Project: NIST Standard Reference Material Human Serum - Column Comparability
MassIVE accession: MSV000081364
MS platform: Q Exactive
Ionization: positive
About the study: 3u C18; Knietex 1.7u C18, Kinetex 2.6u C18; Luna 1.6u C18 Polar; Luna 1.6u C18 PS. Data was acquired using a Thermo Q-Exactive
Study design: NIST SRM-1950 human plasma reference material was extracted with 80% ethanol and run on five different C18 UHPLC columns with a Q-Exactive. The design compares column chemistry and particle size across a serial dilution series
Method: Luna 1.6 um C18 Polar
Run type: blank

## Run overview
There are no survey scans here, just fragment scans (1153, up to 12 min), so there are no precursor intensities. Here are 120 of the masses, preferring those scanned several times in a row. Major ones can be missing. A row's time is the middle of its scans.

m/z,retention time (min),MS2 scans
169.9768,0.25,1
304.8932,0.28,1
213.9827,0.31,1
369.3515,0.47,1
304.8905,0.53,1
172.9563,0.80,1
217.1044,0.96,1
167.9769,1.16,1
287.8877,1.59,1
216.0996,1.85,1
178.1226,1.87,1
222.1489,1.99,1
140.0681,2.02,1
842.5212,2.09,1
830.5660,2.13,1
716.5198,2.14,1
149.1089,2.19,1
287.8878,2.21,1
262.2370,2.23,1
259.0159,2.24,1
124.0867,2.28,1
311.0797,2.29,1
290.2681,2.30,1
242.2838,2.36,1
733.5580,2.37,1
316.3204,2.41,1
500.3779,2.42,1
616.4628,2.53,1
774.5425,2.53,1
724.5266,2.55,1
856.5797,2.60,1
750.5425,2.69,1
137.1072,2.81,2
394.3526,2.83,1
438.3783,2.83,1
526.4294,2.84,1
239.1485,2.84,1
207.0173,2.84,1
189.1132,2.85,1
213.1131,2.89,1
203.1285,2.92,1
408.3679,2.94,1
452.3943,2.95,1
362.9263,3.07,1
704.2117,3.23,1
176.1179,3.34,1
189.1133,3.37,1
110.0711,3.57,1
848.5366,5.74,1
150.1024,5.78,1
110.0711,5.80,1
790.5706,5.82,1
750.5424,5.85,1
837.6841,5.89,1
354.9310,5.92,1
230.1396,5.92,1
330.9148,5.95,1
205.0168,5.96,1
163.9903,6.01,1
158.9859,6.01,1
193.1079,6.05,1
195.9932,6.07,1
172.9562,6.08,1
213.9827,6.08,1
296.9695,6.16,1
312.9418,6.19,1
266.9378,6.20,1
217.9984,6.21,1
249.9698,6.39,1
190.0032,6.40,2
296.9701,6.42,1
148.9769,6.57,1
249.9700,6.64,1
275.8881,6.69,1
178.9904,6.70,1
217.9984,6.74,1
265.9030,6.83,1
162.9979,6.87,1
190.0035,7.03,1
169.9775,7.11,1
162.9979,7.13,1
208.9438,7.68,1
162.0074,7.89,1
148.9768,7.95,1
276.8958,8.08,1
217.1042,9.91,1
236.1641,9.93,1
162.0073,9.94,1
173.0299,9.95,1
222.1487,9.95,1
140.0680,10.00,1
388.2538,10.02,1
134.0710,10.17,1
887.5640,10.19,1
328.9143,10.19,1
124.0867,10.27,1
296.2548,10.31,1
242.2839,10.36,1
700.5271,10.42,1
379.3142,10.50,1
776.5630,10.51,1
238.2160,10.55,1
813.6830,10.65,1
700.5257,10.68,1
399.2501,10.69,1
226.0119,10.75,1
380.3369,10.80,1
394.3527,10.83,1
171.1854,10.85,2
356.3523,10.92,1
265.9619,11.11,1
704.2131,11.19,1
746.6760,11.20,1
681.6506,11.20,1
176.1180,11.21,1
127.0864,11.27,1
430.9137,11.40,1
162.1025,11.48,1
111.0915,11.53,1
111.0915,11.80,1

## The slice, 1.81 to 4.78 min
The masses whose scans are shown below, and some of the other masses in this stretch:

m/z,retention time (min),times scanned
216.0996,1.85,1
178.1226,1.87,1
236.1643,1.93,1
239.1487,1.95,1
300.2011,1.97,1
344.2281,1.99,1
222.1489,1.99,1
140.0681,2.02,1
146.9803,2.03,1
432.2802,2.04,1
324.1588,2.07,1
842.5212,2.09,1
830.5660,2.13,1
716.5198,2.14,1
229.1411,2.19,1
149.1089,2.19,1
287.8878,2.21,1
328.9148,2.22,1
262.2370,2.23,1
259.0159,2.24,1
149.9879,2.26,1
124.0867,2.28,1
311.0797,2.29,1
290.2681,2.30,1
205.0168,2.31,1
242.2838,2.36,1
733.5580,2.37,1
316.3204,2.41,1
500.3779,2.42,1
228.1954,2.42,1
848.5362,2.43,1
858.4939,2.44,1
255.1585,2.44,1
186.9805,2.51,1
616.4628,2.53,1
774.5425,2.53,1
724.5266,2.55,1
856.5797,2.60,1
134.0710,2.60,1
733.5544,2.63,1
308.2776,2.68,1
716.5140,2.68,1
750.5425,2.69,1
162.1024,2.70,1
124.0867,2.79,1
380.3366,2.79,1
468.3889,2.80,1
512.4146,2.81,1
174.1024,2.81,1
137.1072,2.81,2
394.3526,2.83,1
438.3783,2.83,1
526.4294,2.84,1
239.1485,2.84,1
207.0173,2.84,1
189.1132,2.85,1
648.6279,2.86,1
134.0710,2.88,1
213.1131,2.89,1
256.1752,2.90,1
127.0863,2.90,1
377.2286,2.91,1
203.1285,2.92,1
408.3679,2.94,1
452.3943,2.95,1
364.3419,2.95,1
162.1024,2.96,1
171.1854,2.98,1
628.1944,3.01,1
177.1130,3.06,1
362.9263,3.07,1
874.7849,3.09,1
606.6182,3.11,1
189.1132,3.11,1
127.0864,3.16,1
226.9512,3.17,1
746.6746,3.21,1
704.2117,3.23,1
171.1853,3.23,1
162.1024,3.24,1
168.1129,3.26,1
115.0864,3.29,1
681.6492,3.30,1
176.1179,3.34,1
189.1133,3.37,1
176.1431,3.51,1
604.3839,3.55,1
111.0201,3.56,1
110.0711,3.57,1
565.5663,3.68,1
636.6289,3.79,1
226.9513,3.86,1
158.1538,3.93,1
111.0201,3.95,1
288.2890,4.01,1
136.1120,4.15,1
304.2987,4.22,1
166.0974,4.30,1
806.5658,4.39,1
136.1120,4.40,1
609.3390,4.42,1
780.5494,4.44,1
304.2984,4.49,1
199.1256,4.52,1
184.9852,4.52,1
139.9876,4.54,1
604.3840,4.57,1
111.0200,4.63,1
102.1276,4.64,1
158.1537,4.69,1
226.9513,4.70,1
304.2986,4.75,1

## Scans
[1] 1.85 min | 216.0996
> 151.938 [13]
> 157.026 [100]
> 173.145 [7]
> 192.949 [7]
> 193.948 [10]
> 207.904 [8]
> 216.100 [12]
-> The ion is C11H15NNaO2+. This ion alone may not settle the call. Confidence 0.93.
Peak assignments: 157.026 C8H6NaO2+ (loss of C3H9N); 216.100 C11H15NNaO2+ (precursor)

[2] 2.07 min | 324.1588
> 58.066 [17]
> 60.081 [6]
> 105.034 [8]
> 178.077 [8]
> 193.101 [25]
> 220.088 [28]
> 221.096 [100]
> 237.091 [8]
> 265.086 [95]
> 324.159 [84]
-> The ion is C20H22NO3+. Confidence 1.00.
Peak assignments: 58.066 C3H8N+; 60.081 C3H10N+; 105.034 C7H5O+; 193.101 C15H13+ (loss of C5H9NO3); 220.088 C16H12O+•; 221.096 C16H13O+ (loss of C4H9NO2); 237.091 C16H13O2+ (loss of C4H9NO); 265.086 C17H13O3+ (loss of C3H9N); 324.159 C20H22NO3+ (precursor)

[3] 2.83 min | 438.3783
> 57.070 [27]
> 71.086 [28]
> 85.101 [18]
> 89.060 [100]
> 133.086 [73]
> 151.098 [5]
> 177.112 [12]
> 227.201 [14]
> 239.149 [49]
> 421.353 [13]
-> C23H52NO6+; most likely C23H48O6 as [M+NH4]+. No structure assigned. Confidence 0.98. Likely class: Organooxygen compounds.
Peak assignments: 57.070 C4H9+; 71.086 C5H11+; 85.101 C6H13+; 227.201 C14H27O2+; 239.149 C10H23O6+ (loss of C13H29N); 421.353 C23H49O6+ (loss of NH3)

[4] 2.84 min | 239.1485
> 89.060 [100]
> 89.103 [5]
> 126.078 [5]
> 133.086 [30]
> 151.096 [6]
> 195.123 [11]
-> The ion is C10H23O6+. Confidence 0.99. Likely class: Organooxygen compounds. Possibly formed in the source.
Peak assignments: 89.060 C4H9O2+ (loss of C6H14O4); 133.086 C6H13O3+ (loss of C4H10O3); 151.096 C6H15O4+ (loss of C4H8O2); 195.123 C8H19O5+ (loss of C2H4O)

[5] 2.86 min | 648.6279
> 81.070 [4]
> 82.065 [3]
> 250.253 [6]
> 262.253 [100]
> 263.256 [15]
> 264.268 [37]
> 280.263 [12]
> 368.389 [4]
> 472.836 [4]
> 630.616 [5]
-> C42H82NO3+; most likely C42H81NO3 as [M+H]+. No structure assigned. Confidence 0.97.
Peak assignments: 81.070 C6H9+; 250.253 C17H32N+; 262.253 C18H32N+; 264.268 C18H34N+; 280.263 C18H34NO+; 630.616 C42H80NO2+ (loss of H2O)

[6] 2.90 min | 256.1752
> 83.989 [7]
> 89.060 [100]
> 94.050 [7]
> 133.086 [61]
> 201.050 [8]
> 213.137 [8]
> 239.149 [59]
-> [M+NH4]+ of C10H22O6; best candidate, uncertain: pentaethylene glycol, OCCOCCOCCOCCOCCO. Confidence 0.63. Likely class: Organooxygen compounds.
Peak assignments: 89.060 C4H9O2+; 133.086 C6H13O3+; 239.149 C10H23O6+ (loss of NH3)
Ranked candidates for C10H22O6 [M+NH4]+: 0.63 pentaethylene glycol, OCCOCCOCCOCCOCCO; 0.37 other

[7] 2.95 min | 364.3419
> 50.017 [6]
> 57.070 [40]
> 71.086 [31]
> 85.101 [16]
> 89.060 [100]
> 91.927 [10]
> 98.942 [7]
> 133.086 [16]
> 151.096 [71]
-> C20H46NO4+; most likely C20H42O4 as [M+NH4]+. No structure assigned. Confidence 0.94. Likely class: Organooxygen compounds.
Peak assignments: 57.070 C4H9+; 71.086 C5H11+; 85.101 C6H13+; 151.096 C6H15O4+
Ranked candidates for C20H42O4 [M+NH4]+: 0.61 2-[2-(2-tetradecoxyethoxy)ethoxy]ethanol, CCCCCCCCCCCCCCOCCOCCOCCO; 0.39 other

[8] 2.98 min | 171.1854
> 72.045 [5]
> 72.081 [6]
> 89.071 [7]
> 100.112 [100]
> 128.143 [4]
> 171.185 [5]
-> C10H23N2+; most likely C10H22N2 as [M+H]+. No structure assigned. Confidence 0.90.
Peak assignments: 72.081 C4H10N+ (loss of C6H13N); 100.112 C6H14N+ (loss of C4H9N); 128.143 C8H18N+ (loss of C2H5N); 171.185 C10H23N2+ (precursor)

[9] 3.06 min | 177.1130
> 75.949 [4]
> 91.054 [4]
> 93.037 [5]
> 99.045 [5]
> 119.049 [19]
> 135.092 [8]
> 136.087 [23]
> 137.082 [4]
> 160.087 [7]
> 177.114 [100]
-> The ion is C9H13N4+. Confidence 0.97.
Peak assignments: 91.054 C7H7+ (loss of C2H6N4); 135.092 C8H11N2+ (loss of CH2N2); 136.087 C7H10N3+ (loss of C2H3N); 137.082 C6H9N4+ (loss of C3H4); 160.087 C9H10N3+ (loss of NH3); 177.114 C9H13N4+ (precursor)

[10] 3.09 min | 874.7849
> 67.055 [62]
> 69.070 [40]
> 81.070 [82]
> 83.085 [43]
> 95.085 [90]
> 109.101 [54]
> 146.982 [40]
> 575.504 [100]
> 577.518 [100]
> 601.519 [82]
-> The ion is C55H104NO6+. Confidence 1.00. Likely class: Glycerolipids.
Peak assignments: 67.055 C5H7+; 69.070 C5H9+; 81.070 C6H9+; 83.085 C6H11+; 95.085 C7H11+; 109.101 C8H13+; 575.504 C37H67O4+; 577.518 C37H69O4+; 601.519 C39H69O4+

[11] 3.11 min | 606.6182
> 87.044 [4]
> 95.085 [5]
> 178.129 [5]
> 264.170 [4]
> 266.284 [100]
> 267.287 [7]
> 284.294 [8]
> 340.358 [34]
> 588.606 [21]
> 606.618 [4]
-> The ion is C40H80NO2+. Confidence 1.00. Likely class: Sphingolipids.
Peak assignments: 87.044 C4H7O2+; 95.085 C7H11+; 266.284 C18H36N+; 284.294 C18H38NO+; 340.358 C22H46NO+; 588.606 C40H78NO+ (loss of H2O); 606.618 C40H80NO2+ (precursor)

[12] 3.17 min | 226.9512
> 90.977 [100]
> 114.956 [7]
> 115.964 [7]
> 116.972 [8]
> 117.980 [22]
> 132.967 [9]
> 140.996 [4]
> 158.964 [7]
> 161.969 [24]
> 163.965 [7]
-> Likely salt cluster ion. Confidence 0.80.

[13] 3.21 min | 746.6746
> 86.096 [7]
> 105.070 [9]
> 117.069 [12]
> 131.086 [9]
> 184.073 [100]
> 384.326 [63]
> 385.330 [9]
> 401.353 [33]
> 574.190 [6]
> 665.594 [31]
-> No formula scored well. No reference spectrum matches.

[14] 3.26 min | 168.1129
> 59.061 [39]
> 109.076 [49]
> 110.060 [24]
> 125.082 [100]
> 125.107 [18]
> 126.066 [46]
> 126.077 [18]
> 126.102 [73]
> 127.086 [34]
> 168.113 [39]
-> The ion is C8H14N3O+. Confidence 0.96.
Peak assignments: 59.061 C2H7N2+ (loss of C6H7NO); 109.076 C6H9N2+ (loss of C2H5NO); 110.060 C6H8NO+ (loss of C2H6N2); 125.107 C7H13N2+ (loss of HNCO); 126.066 C5H8N3O+ (loss of C3H6); 126.102 C6H12N3+ (loss of C2H2O); 127.086 C6H11N2O+ (loss of C2H3N); 168.113 C8H14N3O+ (precursor)

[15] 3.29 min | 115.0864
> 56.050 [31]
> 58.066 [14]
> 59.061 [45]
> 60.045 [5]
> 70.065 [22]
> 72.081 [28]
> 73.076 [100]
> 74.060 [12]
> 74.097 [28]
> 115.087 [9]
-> C5H11N2O+; most likely C5H10N2O as [M+H]+. No structure assigned. Confidence 0.96.
Peak assignments: 56.050 C3H6N+ (loss of C2H5NO); 58.066 C3H8N+ (loss of C2H3NO); 59.061 C2H7N2+ (loss of C3H4O); 60.045 C2H6NO+ (loss of C3H5N); 70.065 C4H8N+ (loss of CH3NO); 72.081 C4H10N+ (loss of HNCO); 73.076 C3H9N2+ (loss of C2H2O); 74.060 C3H8NO+ (loss of C2H3N); 115.087 C5H11N2O+ (precursor)

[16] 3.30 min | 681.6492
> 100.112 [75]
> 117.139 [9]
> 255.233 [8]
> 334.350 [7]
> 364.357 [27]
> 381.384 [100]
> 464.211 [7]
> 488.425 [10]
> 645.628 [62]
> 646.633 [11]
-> C42H85N2O4+; most likely C42H84N2O4 as [M+H]+. No structure assigned. Confidence 0.97. Likely class: Fatty Acyls.
Peak assignments: 100.112 C6H14N+; 117.139 C6H17N2+; 364.357 C24H46NO+; 381.384 C24H49N2O+; 645.628 C42H81N2O2+ (loss of 2 H2O)

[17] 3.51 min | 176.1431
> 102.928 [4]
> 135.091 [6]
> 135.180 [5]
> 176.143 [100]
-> Ion formula probably C12H18N+.

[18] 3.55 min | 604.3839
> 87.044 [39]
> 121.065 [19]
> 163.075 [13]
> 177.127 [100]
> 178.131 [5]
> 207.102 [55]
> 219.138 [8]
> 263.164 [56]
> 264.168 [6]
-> [M+NH4]+ of C34H50O8; best candidate, uncertain: Cc1cc(CCC(=O)OCCOCCOCCOC(=O)CCc2cc(C)c(O)c(C(C)(C)C)c2)cc(C(C)(C)C)c1O. Confidence 0.62. Likely class: Benzene and substituted derivatives.
Peak assignments: 87.044 C4H7O2+; 121.065 C8H9O+; 163.075 C10H11O2+; 177.127 C12H17O+; 207.102 C12H15O3+; 219.138 C14H19O2+; 263.164 C16H23O3+
Ranked candidates for C34H50O8 [M+NH4]+: 0.62 Cc1cc(CCC(=O)OCCOCCOCCOC(=O)CCc2cc(C)c(O)c(C(C)(C)C)c2)cc(C(C)(C)C)c1O; 0.38 other

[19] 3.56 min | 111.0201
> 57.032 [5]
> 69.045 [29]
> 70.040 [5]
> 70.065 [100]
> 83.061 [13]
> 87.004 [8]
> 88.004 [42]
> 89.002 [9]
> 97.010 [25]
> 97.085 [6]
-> No formula scored well. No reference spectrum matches.

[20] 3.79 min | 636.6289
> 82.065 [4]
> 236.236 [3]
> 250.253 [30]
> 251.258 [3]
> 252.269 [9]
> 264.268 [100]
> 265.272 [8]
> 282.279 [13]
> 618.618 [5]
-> ceramide; Cer 41:1;O2; C41H81NO3; [M+H]+. Only the total of carbons and double bonds is known.
Peak assignments: 82.065 C5H8N+; 250.253 C17H32N+; 252.269 C17H34N+; 264.268 C18H34N+; 282.279 C18H36NO+; 618.618 C41H80NO2+ (loss of H2O)

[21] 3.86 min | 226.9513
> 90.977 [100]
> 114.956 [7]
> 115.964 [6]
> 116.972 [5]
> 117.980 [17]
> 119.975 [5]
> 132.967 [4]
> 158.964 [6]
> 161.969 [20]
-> Likely salt cluster ion. Confidence 0.80.

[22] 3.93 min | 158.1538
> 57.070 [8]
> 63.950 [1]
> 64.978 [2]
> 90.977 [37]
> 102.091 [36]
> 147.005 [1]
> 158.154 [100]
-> C9H20NO+; most likely C9H19NO as [M+H]+. No structure assigned. Confidence 0.99.
Peak assignments: 57.070 C4H9+ (loss of C5H11NO); 102.091 C5H12NO+ (loss of C4H8); 158.154 C9H20NO+ (precursor)

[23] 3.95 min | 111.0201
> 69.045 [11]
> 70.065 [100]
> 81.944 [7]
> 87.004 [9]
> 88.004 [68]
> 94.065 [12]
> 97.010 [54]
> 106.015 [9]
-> No formula scored well. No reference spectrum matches.

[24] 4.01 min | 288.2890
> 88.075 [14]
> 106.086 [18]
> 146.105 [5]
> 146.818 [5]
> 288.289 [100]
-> The ion is C17H38NO2+. Confidence 1.00.
Peak assignments: 88.075 C4H10NO+; 106.086 C4H12NO2+ (loss of C13H26); 288.289 C17H38NO2+ (precursor)

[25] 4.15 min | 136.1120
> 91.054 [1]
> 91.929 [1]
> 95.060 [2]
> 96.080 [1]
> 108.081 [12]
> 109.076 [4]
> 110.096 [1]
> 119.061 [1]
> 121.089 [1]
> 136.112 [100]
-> The ion is C9H14N+. Confidence 0.94.
Peak assignments: 91.054 C7H7+ (loss of C2H7N); 96.080 C6H10N+ (loss of C3H4); 108.081 C7H10N+ (loss of C2H4); 110.096 C7H12N+ (loss of C2H2); 136.112 C9H14N+ (precursor)

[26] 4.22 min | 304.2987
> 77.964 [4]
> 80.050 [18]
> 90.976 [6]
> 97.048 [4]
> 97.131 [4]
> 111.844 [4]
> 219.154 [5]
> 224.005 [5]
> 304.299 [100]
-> Ion formula probably C21H38N+.

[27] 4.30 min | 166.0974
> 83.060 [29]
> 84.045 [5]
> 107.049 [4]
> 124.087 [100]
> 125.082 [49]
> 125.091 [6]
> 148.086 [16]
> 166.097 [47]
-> C8H12N3O+; most likely C8H11N3O as [M+H]+. No structure assigned. Confidence 0.89.
Peak assignments: 83.060 C4H7N2+ (loss of C4H5NO); 84.045 C4H6NO+ (loss of C4H6N2); 124.087 C6H10N3+ (loss of C2H2O); 148.086 C8H10N3+ (loss of H2O); 166.097 C8H12N3O+ (precursor)
Ranked candidates for C8H11N3O [M+H]+: 0.09 N-(2,5-dimethylpyrimidin-4-yl)acetamide, CC(=O)Nc1nc(C)ncc1C (in silico); 0.04 CC(=O)Nc1cnc(C)nc1C (in silico); 0.04 CC(=O)Nc1nc(C)cnc1C (in silico); 0.83 other

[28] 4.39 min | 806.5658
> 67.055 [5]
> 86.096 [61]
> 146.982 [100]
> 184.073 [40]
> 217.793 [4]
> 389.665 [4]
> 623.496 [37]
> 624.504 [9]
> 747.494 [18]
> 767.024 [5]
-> Ion formula probably C44H82NNaO8P+. Confidence 0.60. Likely class: Glycerophospholipids.
Peak assignments: 67.055 C5H7+; 86.096 C5H12N+; 146.982 C2H5NaO4P+; 747.494 C41H73NaO8P+ (loss of C3H9N)

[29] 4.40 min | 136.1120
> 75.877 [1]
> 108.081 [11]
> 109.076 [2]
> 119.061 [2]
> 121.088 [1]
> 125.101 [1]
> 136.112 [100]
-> The ion is C9H14N+. This scan alone may not settle the call. Confidence 0.97.
Peak assignments: 108.081 C7H10N+ (loss of C2H4); 121.088 C8H11N+•; 136.112 C9H14N+ (precursor)

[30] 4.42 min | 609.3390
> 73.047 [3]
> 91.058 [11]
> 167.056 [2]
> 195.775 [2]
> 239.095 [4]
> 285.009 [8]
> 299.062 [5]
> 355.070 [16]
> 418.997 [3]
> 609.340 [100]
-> Likely siloxane background ion. Confidence 0.95.

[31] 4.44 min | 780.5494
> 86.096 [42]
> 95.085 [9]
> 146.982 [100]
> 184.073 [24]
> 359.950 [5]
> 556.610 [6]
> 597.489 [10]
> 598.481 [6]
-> Ion formula probably C42H80NNaO8P+. Confidence 0.88. Likely class: Glycerophospholipids.
Peak assignments: 86.096 C5H12N+; 95.085 C7H11+; 146.982 C2H5NaO4P+; 597.489 C39H65O4+

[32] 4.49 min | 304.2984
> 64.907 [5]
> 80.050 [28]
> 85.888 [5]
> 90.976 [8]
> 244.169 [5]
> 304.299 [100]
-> Ion formula probably C21H38N+. Confidence 0.54.
Peak assignments: 80.050 C5H6N+; 304.299 C21H38N+ (precursor)
Ranked candidates for C21H38N [M]+: 0.36 Cetylpyridinium, CCCCCCCCCCCCCCCC[n+]1ccccc1; 0.64 other

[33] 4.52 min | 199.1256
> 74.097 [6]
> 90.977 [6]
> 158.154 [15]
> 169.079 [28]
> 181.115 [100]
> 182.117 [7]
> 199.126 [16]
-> Losses from the precursor: H2O to 181.115. No formula scored well. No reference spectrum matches.

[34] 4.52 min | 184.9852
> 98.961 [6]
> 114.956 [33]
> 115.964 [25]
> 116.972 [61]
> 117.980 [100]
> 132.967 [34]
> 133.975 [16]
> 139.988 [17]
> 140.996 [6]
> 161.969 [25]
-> Likely inorganic or metal-containing ion. Confidence 0.80.

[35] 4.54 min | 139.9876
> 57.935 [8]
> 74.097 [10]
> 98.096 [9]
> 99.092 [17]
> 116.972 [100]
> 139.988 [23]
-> Likely inorganic or metal-containing ion. This scan alone may not settle the call. Confidence 0.78.

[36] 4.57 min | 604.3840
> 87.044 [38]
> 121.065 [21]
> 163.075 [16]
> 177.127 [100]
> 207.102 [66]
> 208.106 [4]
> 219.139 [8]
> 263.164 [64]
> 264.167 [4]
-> [M+NH4]+ of C34H50O8; best candidate, uncertain: Cc1cc(CCC(=O)OCCOCCOCCOC(=O)CCc2cc(C)c(O)c(C(C)(C)C)c2)cc(C(C)(C)C)c1O. Confidence 0.62. Likely class: Benzene and substituted derivatives.
Peak assignments: 87.044 C4H7O2+; 121.065 C8H9O+; 163.075 C10H11O2+; 177.127 C12H17O+; 207.102 C12H15O3+; 219.139 C14H19O2+; 263.164 C16H23O3+
Ranked candidates for C34H50O8 [M+NH4]+: 0.62 Cc1cc(CCC(=O)OCCOCCOCCOC(=O)CCc2cc(C)c(O)c(C(C)(C)C)c2)cc(C(C)(C)C)c1O; 0.38 other

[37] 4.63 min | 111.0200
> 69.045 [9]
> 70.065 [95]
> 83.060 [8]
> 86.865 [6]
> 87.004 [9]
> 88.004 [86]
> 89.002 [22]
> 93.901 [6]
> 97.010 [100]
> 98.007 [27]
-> No formula scored well. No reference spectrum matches.

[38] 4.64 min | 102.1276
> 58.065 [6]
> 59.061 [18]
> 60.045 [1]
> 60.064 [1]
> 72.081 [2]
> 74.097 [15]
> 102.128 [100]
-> The ion is C6H16N+. Confidence 0.97. Likely class: Organonitrogen compounds.
Peak assignments: 58.065 C3H8N+ (loss of C3H8); 72.081 C4H10N+ (loss of C2H6); 74.097 C4H12N+ (loss of C2H4); 102.128 C6H16N+ (precursor)

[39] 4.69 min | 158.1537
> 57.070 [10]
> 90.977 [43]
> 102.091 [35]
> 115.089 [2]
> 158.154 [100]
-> C9H20NO+; most likely C9H19NO as [M+H]+. No structure assigned. Confidence 0.99.
Peak assignments: 57.070 C4H9+ (loss of C5H11NO); 102.091 C5H12NO+ (loss of C4H8); 158.154 C9H20NO+ (precursor)

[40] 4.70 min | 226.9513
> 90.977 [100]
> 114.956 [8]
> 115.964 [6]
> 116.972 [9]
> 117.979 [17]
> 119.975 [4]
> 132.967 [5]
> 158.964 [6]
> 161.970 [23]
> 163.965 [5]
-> Likely salt cluster ion. Confidence 0.80.

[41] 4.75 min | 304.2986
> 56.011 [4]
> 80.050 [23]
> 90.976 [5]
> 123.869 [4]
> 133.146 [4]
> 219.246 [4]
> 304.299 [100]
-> Ion formula probably C21H38N+. Confidence 0.87. Likely class: Pyridines and derivatives.
Peak assignments: 80.050 C5H6N+; 304.299 C21H38N+ (precursor)

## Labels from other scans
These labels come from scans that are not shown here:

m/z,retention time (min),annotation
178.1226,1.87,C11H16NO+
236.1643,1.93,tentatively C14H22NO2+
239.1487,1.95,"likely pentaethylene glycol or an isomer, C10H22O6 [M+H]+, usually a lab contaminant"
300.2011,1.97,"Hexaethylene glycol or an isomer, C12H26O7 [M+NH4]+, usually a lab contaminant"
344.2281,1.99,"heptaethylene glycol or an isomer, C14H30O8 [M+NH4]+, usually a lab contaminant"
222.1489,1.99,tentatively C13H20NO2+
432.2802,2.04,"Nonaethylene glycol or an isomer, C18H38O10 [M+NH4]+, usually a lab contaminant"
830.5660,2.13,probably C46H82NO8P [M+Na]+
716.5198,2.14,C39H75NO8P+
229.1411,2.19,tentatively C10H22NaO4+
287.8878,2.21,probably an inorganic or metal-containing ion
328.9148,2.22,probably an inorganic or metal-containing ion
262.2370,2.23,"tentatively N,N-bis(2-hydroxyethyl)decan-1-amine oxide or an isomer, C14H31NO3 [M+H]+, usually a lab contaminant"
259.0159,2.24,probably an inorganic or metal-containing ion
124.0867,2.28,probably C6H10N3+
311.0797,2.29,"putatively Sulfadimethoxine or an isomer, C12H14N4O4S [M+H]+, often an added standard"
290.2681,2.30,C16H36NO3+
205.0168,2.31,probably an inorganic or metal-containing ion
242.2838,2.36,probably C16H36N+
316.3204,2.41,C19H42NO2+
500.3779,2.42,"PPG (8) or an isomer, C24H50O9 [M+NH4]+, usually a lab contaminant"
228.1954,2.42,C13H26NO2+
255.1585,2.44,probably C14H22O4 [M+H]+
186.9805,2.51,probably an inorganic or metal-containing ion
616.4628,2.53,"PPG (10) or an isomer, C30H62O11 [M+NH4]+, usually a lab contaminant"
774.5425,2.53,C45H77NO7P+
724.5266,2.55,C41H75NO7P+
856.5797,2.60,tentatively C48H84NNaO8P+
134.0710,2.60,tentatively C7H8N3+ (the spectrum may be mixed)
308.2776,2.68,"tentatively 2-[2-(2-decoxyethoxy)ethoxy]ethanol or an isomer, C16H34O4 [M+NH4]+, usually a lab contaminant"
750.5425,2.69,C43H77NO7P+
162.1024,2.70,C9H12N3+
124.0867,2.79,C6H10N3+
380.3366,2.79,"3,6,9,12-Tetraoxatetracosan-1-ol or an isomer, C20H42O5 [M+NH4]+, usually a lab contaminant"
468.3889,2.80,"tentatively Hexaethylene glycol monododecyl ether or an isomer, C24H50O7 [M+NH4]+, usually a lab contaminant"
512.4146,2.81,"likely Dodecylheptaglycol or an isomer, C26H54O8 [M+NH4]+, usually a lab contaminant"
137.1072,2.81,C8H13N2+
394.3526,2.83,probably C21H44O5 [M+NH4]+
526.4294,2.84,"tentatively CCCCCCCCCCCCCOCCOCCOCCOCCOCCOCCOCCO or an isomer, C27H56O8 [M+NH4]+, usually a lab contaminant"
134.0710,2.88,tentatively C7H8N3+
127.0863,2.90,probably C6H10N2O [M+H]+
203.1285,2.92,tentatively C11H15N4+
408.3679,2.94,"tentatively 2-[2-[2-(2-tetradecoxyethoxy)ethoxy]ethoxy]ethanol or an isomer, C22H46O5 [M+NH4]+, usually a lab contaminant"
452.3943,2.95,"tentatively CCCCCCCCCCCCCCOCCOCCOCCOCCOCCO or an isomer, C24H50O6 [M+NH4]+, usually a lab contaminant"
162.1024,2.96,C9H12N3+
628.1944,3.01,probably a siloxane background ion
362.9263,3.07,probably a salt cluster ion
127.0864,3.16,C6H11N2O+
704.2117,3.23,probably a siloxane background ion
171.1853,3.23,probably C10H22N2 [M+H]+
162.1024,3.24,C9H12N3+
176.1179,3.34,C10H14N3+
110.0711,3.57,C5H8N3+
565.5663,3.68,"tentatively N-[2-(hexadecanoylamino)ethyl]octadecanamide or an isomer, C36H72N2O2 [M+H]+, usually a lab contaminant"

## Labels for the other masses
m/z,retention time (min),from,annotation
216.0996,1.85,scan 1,probably C11H15NNaO2+
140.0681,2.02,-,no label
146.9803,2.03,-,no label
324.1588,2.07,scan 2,C20H22NO3+
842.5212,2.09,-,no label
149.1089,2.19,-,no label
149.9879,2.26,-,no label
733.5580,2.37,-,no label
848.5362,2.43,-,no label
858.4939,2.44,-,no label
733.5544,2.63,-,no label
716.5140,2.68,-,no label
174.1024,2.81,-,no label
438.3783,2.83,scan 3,probably C23H48O6 [M+NH4]+
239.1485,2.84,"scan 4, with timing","probably [M+H]+ of the molecule that gives 256.1752 (tentatively pentaethylene glycol), usually a lab contaminant"
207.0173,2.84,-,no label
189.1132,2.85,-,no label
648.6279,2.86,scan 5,probably C42H81NO3 [M+H]+
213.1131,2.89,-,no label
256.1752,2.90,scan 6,"tentatively pentaethylene glycol, C10H22O6 [M+NH4]+, usually a lab contaminant"
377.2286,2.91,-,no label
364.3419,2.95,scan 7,probably C20H42O4 [M+NH4]+
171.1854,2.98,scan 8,probably C10H22N2 [M+H]+
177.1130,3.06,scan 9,C9H13N4+
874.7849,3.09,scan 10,C55H104NO6+
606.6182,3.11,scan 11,C40H80NO2+
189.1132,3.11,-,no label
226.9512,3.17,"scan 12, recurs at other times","probably a salt cluster ion (perhaps background, or a peak's tail)"
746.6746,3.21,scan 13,no label
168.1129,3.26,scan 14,C8H14N3O+
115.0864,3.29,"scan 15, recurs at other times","probably C5H10N2O [M+H]+ (perhaps background, or a peak's tail)"
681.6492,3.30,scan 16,probably C42H84N2O4 [M+H]+
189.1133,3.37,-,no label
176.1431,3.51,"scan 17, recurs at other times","tentatively C12H18N+ (perhaps background, or a peak's tail)"
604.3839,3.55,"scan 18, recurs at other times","tentatively Cc1cc(CCC(=O)OCCOCCOCCOC(=O)CCc2cc(C)c(O)c(C(C)(C)C)c2)cc(C(C)(C)C)c1O, C34H50O8 [M+NH4]+, usually a lab contaminant (perhaps background, or a peak's tail)"
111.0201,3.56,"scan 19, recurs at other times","no label (perhaps background, or a peak's tail)"
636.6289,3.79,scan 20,"Cer 41:1;O2, C41H81NO3 [M+H]+"
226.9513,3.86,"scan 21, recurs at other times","probably a salt cluster ion (perhaps background, or a peak's tail)"
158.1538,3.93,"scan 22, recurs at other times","probably C9H19NO [M+H]+ (perhaps background, or a peak's tail)"
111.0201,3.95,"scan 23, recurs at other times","no label (perhaps background, or a peak's tail)"
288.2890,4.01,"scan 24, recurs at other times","C17H38NO2+ (perhaps background, or a peak's tail)"
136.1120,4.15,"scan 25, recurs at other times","C9H14N+ (perhaps background, or a peak's tail)"
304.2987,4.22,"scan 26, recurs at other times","tentatively C21H38N+ (perhaps background, or a peak's tail)"
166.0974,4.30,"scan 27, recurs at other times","probably C8H11N3O [M+H]+ (perhaps background, or a peak's tail)"
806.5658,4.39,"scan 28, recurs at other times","tentatively C44H82NNaO8P+ (perhaps background, or a peak's tail)"
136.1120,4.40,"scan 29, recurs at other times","probably C9H14N+ (perhaps background, or a peak's tail)"
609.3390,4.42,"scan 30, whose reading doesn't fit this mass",no label
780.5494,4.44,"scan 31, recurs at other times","tentatively C42H80NNaO8P+ (perhaps background, or a peak's tail)"
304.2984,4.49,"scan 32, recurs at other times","tentatively C21H38N+ (perhaps background, or a peak's tail)"
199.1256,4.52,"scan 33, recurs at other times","no label (perhaps background, or a peak's tail)"
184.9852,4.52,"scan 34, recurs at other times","probably an inorganic or metal-containing ion (perhaps background, or a peak's tail)"
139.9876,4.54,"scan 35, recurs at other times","probably an inorganic or metal-containing ion (perhaps background, or a peak's tail)"
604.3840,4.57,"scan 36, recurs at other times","tentatively Cc1cc(CCC(=O)OCCOCCOCCOC(=O)CCc2cc(C)c(O)c(C(C)(C)C)c2)cc(C(C)(C)C)c1O, C34H50O8 [M+NH4]+, usually a lab contaminant (perhaps background, or a peak's tail)"
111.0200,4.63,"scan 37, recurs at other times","no label (perhaps background, or a peak's tail)"
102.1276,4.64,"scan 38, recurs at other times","C6H16N+ (perhaps background, or a peak's tail)"
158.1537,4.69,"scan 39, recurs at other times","probably C9H19NO [M+H]+ (perhaps background, or a peak's tail)"
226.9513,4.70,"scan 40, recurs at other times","probably a salt cluster ion (perhaps background, or a peak's tail)"
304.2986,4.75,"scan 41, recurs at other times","tentatively C21H38N+ (perhaps background, or a peak's tail)"

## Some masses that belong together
- At 2.90 min, 2 masses probably come from one molecule, tentatively pentaethylene glycol (C10H22O6), usually a lab contaminant: 256.1752 [M+NH4]+ and 239.1485 [M+H]+.